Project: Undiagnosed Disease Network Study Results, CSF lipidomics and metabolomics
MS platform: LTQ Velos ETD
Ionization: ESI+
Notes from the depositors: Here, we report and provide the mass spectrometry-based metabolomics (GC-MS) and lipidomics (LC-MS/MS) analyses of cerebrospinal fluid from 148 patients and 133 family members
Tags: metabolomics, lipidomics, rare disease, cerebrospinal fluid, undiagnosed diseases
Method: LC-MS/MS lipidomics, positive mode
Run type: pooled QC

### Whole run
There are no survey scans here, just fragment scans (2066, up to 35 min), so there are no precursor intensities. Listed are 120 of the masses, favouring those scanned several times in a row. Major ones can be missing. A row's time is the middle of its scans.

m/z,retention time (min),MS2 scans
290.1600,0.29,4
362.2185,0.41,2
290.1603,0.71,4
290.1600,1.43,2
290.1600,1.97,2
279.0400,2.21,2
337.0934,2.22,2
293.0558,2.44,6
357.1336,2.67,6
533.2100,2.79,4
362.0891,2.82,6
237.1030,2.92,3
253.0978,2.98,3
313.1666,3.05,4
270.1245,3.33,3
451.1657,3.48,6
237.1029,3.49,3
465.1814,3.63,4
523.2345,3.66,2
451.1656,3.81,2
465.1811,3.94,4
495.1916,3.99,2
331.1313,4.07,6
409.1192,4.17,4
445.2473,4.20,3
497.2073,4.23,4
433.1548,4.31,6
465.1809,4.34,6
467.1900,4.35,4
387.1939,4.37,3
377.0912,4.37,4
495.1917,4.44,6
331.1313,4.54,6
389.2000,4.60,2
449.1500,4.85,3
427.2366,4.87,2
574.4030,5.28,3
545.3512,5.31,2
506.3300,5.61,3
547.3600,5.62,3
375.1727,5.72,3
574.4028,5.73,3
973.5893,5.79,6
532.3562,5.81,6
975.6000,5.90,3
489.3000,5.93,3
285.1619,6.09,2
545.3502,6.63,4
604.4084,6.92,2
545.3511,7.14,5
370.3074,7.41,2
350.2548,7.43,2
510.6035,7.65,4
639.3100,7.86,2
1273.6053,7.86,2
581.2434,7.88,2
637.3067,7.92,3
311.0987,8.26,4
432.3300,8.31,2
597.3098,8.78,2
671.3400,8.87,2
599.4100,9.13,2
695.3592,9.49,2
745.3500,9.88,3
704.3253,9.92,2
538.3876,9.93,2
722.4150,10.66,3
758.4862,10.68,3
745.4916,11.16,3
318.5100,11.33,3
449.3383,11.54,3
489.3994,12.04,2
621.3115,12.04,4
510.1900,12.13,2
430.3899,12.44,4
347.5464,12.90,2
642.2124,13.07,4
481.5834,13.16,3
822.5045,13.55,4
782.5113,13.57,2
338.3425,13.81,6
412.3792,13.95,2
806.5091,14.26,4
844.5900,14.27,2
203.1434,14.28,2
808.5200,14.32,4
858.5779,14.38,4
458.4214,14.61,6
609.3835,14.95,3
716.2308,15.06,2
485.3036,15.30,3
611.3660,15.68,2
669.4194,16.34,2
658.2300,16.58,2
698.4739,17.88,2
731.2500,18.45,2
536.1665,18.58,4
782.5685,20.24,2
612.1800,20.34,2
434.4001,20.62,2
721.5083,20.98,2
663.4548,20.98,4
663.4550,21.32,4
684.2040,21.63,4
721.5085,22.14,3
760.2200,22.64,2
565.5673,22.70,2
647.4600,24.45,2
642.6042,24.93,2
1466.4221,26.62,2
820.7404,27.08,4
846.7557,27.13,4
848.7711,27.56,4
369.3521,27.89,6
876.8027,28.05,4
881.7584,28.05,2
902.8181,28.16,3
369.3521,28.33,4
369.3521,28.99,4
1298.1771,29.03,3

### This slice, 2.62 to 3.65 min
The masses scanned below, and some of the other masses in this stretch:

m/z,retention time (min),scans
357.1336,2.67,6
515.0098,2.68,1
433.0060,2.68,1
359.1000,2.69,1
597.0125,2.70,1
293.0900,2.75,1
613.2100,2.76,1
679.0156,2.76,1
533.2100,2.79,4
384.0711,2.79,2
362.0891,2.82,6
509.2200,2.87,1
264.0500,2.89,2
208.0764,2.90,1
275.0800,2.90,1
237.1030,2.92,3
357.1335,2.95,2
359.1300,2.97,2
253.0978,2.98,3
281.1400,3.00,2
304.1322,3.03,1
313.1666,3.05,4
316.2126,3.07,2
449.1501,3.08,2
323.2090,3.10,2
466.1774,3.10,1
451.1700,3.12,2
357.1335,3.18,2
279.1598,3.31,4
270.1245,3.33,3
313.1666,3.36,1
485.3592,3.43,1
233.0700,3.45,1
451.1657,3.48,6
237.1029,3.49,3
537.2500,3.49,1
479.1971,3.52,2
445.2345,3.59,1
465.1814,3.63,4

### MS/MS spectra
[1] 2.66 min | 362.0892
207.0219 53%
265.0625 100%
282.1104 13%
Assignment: [M+Na]+ of C12H21NO8S; probably topiramate, CC1(C)OC2COC3(COS(N)(=O)=O)OC(C)(C)OC3C2O1 or a near isomer. A better scan would help confirm this. (p = 0.87)

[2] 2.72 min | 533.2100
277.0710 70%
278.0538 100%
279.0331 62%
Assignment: Candidate ion formulas, none certain: C21H33N4O12+, score 0.10.

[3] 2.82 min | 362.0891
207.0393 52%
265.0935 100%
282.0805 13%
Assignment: [M+Na]+ of C12H21NO8S; probably topiramate, CC1(C)OC2COC3(COS(N)(=O)=O)OC(C)(C)OC3C2O1 or a near isomer. (p = 0.87) Likely class: Dioxolopyrans. A better scan would help confirm this.

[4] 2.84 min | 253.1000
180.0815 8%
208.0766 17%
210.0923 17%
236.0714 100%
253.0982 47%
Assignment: [M+H]+ of C15H12N2O2; best candidate, uncertain: Oxcarbazepine, NC(=O)N1c2ccccc2CC(=O)c2ccccc21. (p = 0.63).
Assigned peaks: 180.0815 C13H10N+; 208.0766 C14H10NO+; 210.0923 C14H12NO+; 236.0714 C15H10NO2+; 253.0982 C15H13N2O2+ (precursor)
Chance of each structure for C15H12N2O2 [M+H]+: Oxcarbazepine, NC(=O)N1c2ccccc2CC(=O)c2ccccc21 63%; Carbamazepine-10,11-epoxide, NC(=O)N1c2ccccc2C2OC2c2ccccc21 6%; 2-Hydroxycarbamazepine, NC(=O)N1c2ccccc2C=Cc2cc(O)ccc21 5%; not listed 26%

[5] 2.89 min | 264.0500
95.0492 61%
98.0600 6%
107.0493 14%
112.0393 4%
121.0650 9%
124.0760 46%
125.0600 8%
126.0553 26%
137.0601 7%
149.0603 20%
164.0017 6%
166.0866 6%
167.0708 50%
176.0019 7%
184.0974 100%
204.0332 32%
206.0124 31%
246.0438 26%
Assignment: Small ions: 167.0708 C9H11O3+, 137.0601 C8H9O2+, 126.0553 C6H8NO2+, 125.0600 C7H9O2+, 124.0760 C7H10NO+, 121.0650 C8H9O+, 107.0493 C7H7O+, 95.0492 C6H7O+.

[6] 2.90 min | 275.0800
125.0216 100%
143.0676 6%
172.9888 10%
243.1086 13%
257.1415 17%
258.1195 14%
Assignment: Appears at about the same time as scan 4, and together they fit one molecule, C15H12N2O2, as [M+H]+ there and [M+Na]+ here. So this ion is probably C15H12N2NaO2+.

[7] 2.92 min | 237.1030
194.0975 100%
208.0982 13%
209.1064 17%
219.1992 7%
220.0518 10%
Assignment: Losses from the precursor: HNCO to 194.0975. Candidate ion formulas, none certain: C15H13N2O+, score 0.67. The first would be C15H12N2O as [M+H]+.

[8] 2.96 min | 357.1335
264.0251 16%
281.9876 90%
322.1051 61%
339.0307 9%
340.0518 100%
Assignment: Ion formula C12H25N2O8S+; adduct and structure open. A better scan would help confirm this. Much of the strong signal is not assigned to this ion.

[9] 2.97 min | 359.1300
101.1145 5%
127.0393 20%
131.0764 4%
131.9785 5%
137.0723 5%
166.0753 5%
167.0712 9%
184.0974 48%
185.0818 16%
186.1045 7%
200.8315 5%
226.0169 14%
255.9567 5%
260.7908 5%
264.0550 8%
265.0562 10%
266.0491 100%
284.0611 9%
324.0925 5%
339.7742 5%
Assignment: Ion formula probably C12H25N2O8S+. The selected precursor is its M+2 isotope peak.

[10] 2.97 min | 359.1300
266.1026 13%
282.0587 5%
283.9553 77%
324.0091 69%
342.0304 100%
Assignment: Ion formula C12H25N2O8S+; adduct and structure open. The selected precursor is its M+2 isotope peak.

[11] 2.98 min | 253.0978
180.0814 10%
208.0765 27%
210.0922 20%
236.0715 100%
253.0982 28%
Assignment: Ion C15H13N2O2+, likely [M+H]+ of C15H12N2O2; structure open. (p = 1.00).
Assigned peaks: 180.0814 C13H10N+; 208.0765 C14H10NO+; 210.0922 C14H12NO+; 236.0715 C15H10NO2+; 253.0982 C15H13N2O2+ (precursor)

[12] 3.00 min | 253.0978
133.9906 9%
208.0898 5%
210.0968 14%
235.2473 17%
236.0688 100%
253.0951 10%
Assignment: [M+H]+ of C15H12N2O2; best candidate, uncertain: Oxcarbazepine, NC(=O)N1c2ccccc2CC(=O)c2ccccc21.

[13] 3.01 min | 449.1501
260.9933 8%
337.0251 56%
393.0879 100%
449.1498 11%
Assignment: Losses from the precursor: C4H8 to 393.0879. Candidate ion formulas, none certain: C19H31O8P2+, score 0.15.

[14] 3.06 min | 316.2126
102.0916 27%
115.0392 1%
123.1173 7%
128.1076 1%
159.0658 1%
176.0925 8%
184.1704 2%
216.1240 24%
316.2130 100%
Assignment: [M+H]+ of C16H29NO5; best candidate, uncertain: COC(=O)CCC(=O)OCCN1C(C)(C)CC(O)CC1(C)C. (p = 0.62).
Assigned peaks: 102.0916 C5H12NO+; 115.0392 C5H7O3+; 123.1173 C9H15+; 128.1076 C7H14NO+; 159.0658 C7H11O4+; 176.0925 C7H14NO4+; 184.1704 C11H22NO+; 216.1240 C10H18NO4+; 316.2130 C16H30NO5+ (precursor)
Chance of each structure for C16H29NO5 [M+H]+: COC(=O)CCC(=O)OCCN1C(C)(C)CC(O)CC1(C)C 62%; C=C(CC(=O)OC)OOCCN1C(C)(C)CC(O)CC1(C)C 7%; COC(=O)CCC(=O)OCCN1C(C)(C)CCC(O)C1(C)C 5%; not listed 26%

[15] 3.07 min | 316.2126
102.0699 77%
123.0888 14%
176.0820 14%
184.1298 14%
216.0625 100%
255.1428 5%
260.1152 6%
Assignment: Ion formula C16H30NO5+; adduct and structure open. A better scan would help confirm this. Much of the strong signal is not assigned to this ion.

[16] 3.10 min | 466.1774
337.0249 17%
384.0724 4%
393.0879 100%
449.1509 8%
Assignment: Candidate ion formulas, none certain: C28H24N3O4+, score 0.71. The first would be C28H23N3O4 as [M+H]+. Under C28H24N3O4+: assigned ions: 449.1509 C28H21N2O4+, 393.0879 C24H13N2O4+.

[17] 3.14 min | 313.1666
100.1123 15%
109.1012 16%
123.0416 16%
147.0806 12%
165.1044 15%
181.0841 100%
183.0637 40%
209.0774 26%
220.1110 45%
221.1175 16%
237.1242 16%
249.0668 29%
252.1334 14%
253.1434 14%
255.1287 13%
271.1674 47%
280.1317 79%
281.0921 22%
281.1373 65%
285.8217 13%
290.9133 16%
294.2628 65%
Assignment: Small ions: 109.1012 C8H13+, 100.1123 C6H14N+.

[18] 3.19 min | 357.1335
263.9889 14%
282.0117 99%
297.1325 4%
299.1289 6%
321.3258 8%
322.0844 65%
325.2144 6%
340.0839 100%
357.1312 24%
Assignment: Ion formula C12H25N2O8S+; adduct and structure open. A better scan would help confirm this. Much of the strong signal is not assigned to this ion.

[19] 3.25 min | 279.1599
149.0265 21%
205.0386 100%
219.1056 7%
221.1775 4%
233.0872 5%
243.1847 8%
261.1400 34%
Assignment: Ion formula C16H23O4+; adduct and structure open. A better scan would help confirm this. Much of the strong signal is not assigned to this ion.

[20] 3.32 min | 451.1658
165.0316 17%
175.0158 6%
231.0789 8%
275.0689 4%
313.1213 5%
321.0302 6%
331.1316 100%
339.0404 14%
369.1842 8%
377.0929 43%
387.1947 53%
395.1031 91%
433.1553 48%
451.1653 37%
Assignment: Losses from the precursor: H2O to 433.1553, C4H8 to 395.1031. Candidate ion formulas, none certain: C19H33O8P2+, score 0.51. The first would be C19H32O8P2 as [M+H]+. Under C19H33O8P2+: assigned ions: 433.1553 C19H31O7P2+, 395.1031 C15H25O8P2+, 377.0929 C15H23O7P2+, 369.1842 C19H30O5P+, 339.0404 C11H17O8P2+, 321.0302 C11H15O7P2+, 313.1213 C15H22O5P+, 231.0789 C10H16O4P+, 175.0158 C6H8O4P+, 165.0316 C5H10O4P+.

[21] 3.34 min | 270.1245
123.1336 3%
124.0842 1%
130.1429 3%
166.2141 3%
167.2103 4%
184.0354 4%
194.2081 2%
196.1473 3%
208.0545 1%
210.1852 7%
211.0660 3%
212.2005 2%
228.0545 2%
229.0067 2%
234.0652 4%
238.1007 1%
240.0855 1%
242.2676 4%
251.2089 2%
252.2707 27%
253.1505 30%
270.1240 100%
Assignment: Ion formula C15H16N3O2+; adduct and structure open. A better scan would help confirm this.

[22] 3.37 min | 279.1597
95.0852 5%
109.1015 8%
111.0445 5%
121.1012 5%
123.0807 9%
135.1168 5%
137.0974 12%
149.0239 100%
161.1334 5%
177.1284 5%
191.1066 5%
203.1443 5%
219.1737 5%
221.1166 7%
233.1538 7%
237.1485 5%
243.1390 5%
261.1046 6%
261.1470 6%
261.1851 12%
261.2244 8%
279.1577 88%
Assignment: Ion C16H23O4+, likely [M+H]+ of C16H22O4; structure open. (p = 1.00).
Assigned peaks: 95.0852 C7H11+; 109.1015 C8H13+; 111.0445 C6H7O2+; 121.1012 C9H13+; 123.0807 C8H11O+; 135.1168 C10H15+; 137.0974 C9H13O+; 149.0239 C8H5O3+; 161.1334 C12H17+; 177.1284 C12H17O+; 191.1066 C12H15O2+; 203.1443 C14H19O+; 233.1538 C15H21O2+; 237.1485 C14H21O3+; 243.1390 C16H19O2+; 279.1577 C16H23O4+ (precursor)
Chance of each structure for C16H22O4 [M+H]+: Dibutyl phthalate, CCCCOC(=O)c1ccccc1C(=O)OCCCC 20%; Octyl hydrogen phthalate, CCCCCCCCOC(=O)c1ccccc1C(=O)O 5%; Diisobutyl phthalate, CC(C)COC(=O)c1ccccc1C(=O)OCC(C)C 3%; not listed 72%

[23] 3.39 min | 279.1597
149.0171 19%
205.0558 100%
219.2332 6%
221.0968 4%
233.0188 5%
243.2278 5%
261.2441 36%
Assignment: Ion formula C16H23O4+; adduct and structure open. A better scan would help confirm this. Much of the strong signal is not assigned to this ion.

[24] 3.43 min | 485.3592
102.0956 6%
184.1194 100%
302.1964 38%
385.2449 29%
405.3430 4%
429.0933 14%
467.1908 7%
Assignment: Ion formula probably C26H49N2O6+. A better scan would help confirm this.

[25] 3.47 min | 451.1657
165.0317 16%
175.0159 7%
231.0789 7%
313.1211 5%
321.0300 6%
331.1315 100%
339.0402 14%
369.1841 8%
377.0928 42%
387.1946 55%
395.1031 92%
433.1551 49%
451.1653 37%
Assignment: Losses from the precursor: H2O to 433.1551, C4H8 to 395.1031. Candidate ion formulas, none certain: C19H33O8P2+, score 0.54. The first would be C19H32O8P2 as [M+H]+. Under C19H33O8P2+: assigned ions: 433.1551 C19H31O7P2+, 395.1031 C15H25O8P2+, 377.0928 C15H23O7P2+, 369.1841 C19H30O5P+, 339.0402 C11H17O8P2+, 321.0300 C11H15O7P2+, 313.1211 C15H22O5P+, 231.0789 C10H16O4P+, 175.0159 C6H8O4P+, 165.0317 C5H10O4P+.

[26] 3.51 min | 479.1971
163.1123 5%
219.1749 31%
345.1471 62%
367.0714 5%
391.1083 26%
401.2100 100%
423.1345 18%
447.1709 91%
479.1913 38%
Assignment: Losses from the precursor: CH4O to 447.1709, C4H8 to 423.1345. Candidate ion formulas, none certain: C21H37O8P2+, score 0.58. The first would be C21H36O8P2 as [M+H]+. Under C21H37O8P2+: fragment formulas: 447.1709 C20H33O7P2+, 423.1345 C17H29O8P2+, 391.1083 C16H25O7P2+, 367.0714 C13H21O8P2+, 219.1749 C15H23O+, 163.1123 C11H15O+.

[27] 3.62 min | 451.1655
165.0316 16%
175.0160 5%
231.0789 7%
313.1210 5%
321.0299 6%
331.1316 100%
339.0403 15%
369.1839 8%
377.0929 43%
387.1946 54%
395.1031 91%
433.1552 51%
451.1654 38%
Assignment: Losses from the precursor: H2O to 433.1552, C4H8 to 395.1031. Candidate ion formulas, none certain: C19H33O8P2+, score 0.70; C24H29NaO5P+, score 0.08. The first would be C19H32O8P2 as [M+H]+. Under C19H33O8P2+: assigned ions: 433.1552 C19H31O7P2+, 395.1031 C15H25O8P2+, 377.0929 C15H23O7P2+, 369.1839 C19H30O5P+, 339.0403 C11H17O8P2+, 321.0299 C11H15O7P2+, 313.1210 C15H22O5P+, 231.0789 C10H16O4P+, 175.0160 C6H8O4P+, 165.0316 C5H10O4P+.

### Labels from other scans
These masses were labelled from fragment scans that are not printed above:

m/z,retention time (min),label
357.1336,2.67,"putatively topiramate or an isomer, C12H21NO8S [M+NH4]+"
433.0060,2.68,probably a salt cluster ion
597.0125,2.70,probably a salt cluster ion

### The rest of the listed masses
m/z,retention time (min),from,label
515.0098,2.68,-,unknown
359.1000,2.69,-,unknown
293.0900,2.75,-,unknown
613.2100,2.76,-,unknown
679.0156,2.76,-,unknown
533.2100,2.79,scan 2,unknown
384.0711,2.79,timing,probably [M+2Na-H]+ of the molecule that gives 362.0891 (likely topiramate or an isomer)
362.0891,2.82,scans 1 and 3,"likely topiramate or an isomer, C12H21NO8S [M+Na]+"
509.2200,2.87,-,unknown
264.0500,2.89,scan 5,unknown
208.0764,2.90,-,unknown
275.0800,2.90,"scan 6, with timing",probably [M+Na]+ of the molecule that gives 253.0978 (tentatively Oxcarbazepine)
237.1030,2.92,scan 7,unknown
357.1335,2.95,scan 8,probably C12H25N2O8S+ (the spectrum may be mixed)
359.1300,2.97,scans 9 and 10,perhaps an isotope peak of C12H25N2O8S+
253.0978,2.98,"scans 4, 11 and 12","tentatively Oxcarbazepine, C15H12N2O2 [M+H]+"
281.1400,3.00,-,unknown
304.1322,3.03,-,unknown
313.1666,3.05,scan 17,unknown
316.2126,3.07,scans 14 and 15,"tentatively COC(=O)CCC(=O)OCCN1C(C)(C)CC(O)CC1(C)C, C16H29NO5 [M+H]+, usually a lab contaminant"
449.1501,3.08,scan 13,unknown
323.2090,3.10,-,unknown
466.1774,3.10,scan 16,unknown
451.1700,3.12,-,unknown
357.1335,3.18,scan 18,probably C12H25N2O8S+ (the spectrum may be mixed)
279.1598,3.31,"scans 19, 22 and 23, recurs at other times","probably C16H22O4 [M+H]+ (perhaps background, or a peak's tail)"
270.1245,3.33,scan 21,probably C15H16N3O2+
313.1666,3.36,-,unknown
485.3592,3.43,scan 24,tentatively C26H49N2O6+
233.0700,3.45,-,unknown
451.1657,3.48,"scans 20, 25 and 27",unknown
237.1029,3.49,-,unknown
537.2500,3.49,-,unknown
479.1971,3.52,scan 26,unknown
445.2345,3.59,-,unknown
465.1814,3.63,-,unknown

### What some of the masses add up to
- At 2.82 min, 2 masses probably come from one molecule, likely topiramate or an isomer (C12H21NO8S): 362.0891 [M+Na]+ and 384.0711 [M+2Na-H]+.
- At 2.98 min, 2 masses probably come from one molecule, tentatively Oxcarbazepine (C15H12N2O2): 253.0978 [M+H]+ and 275.0800 [M+Na]+.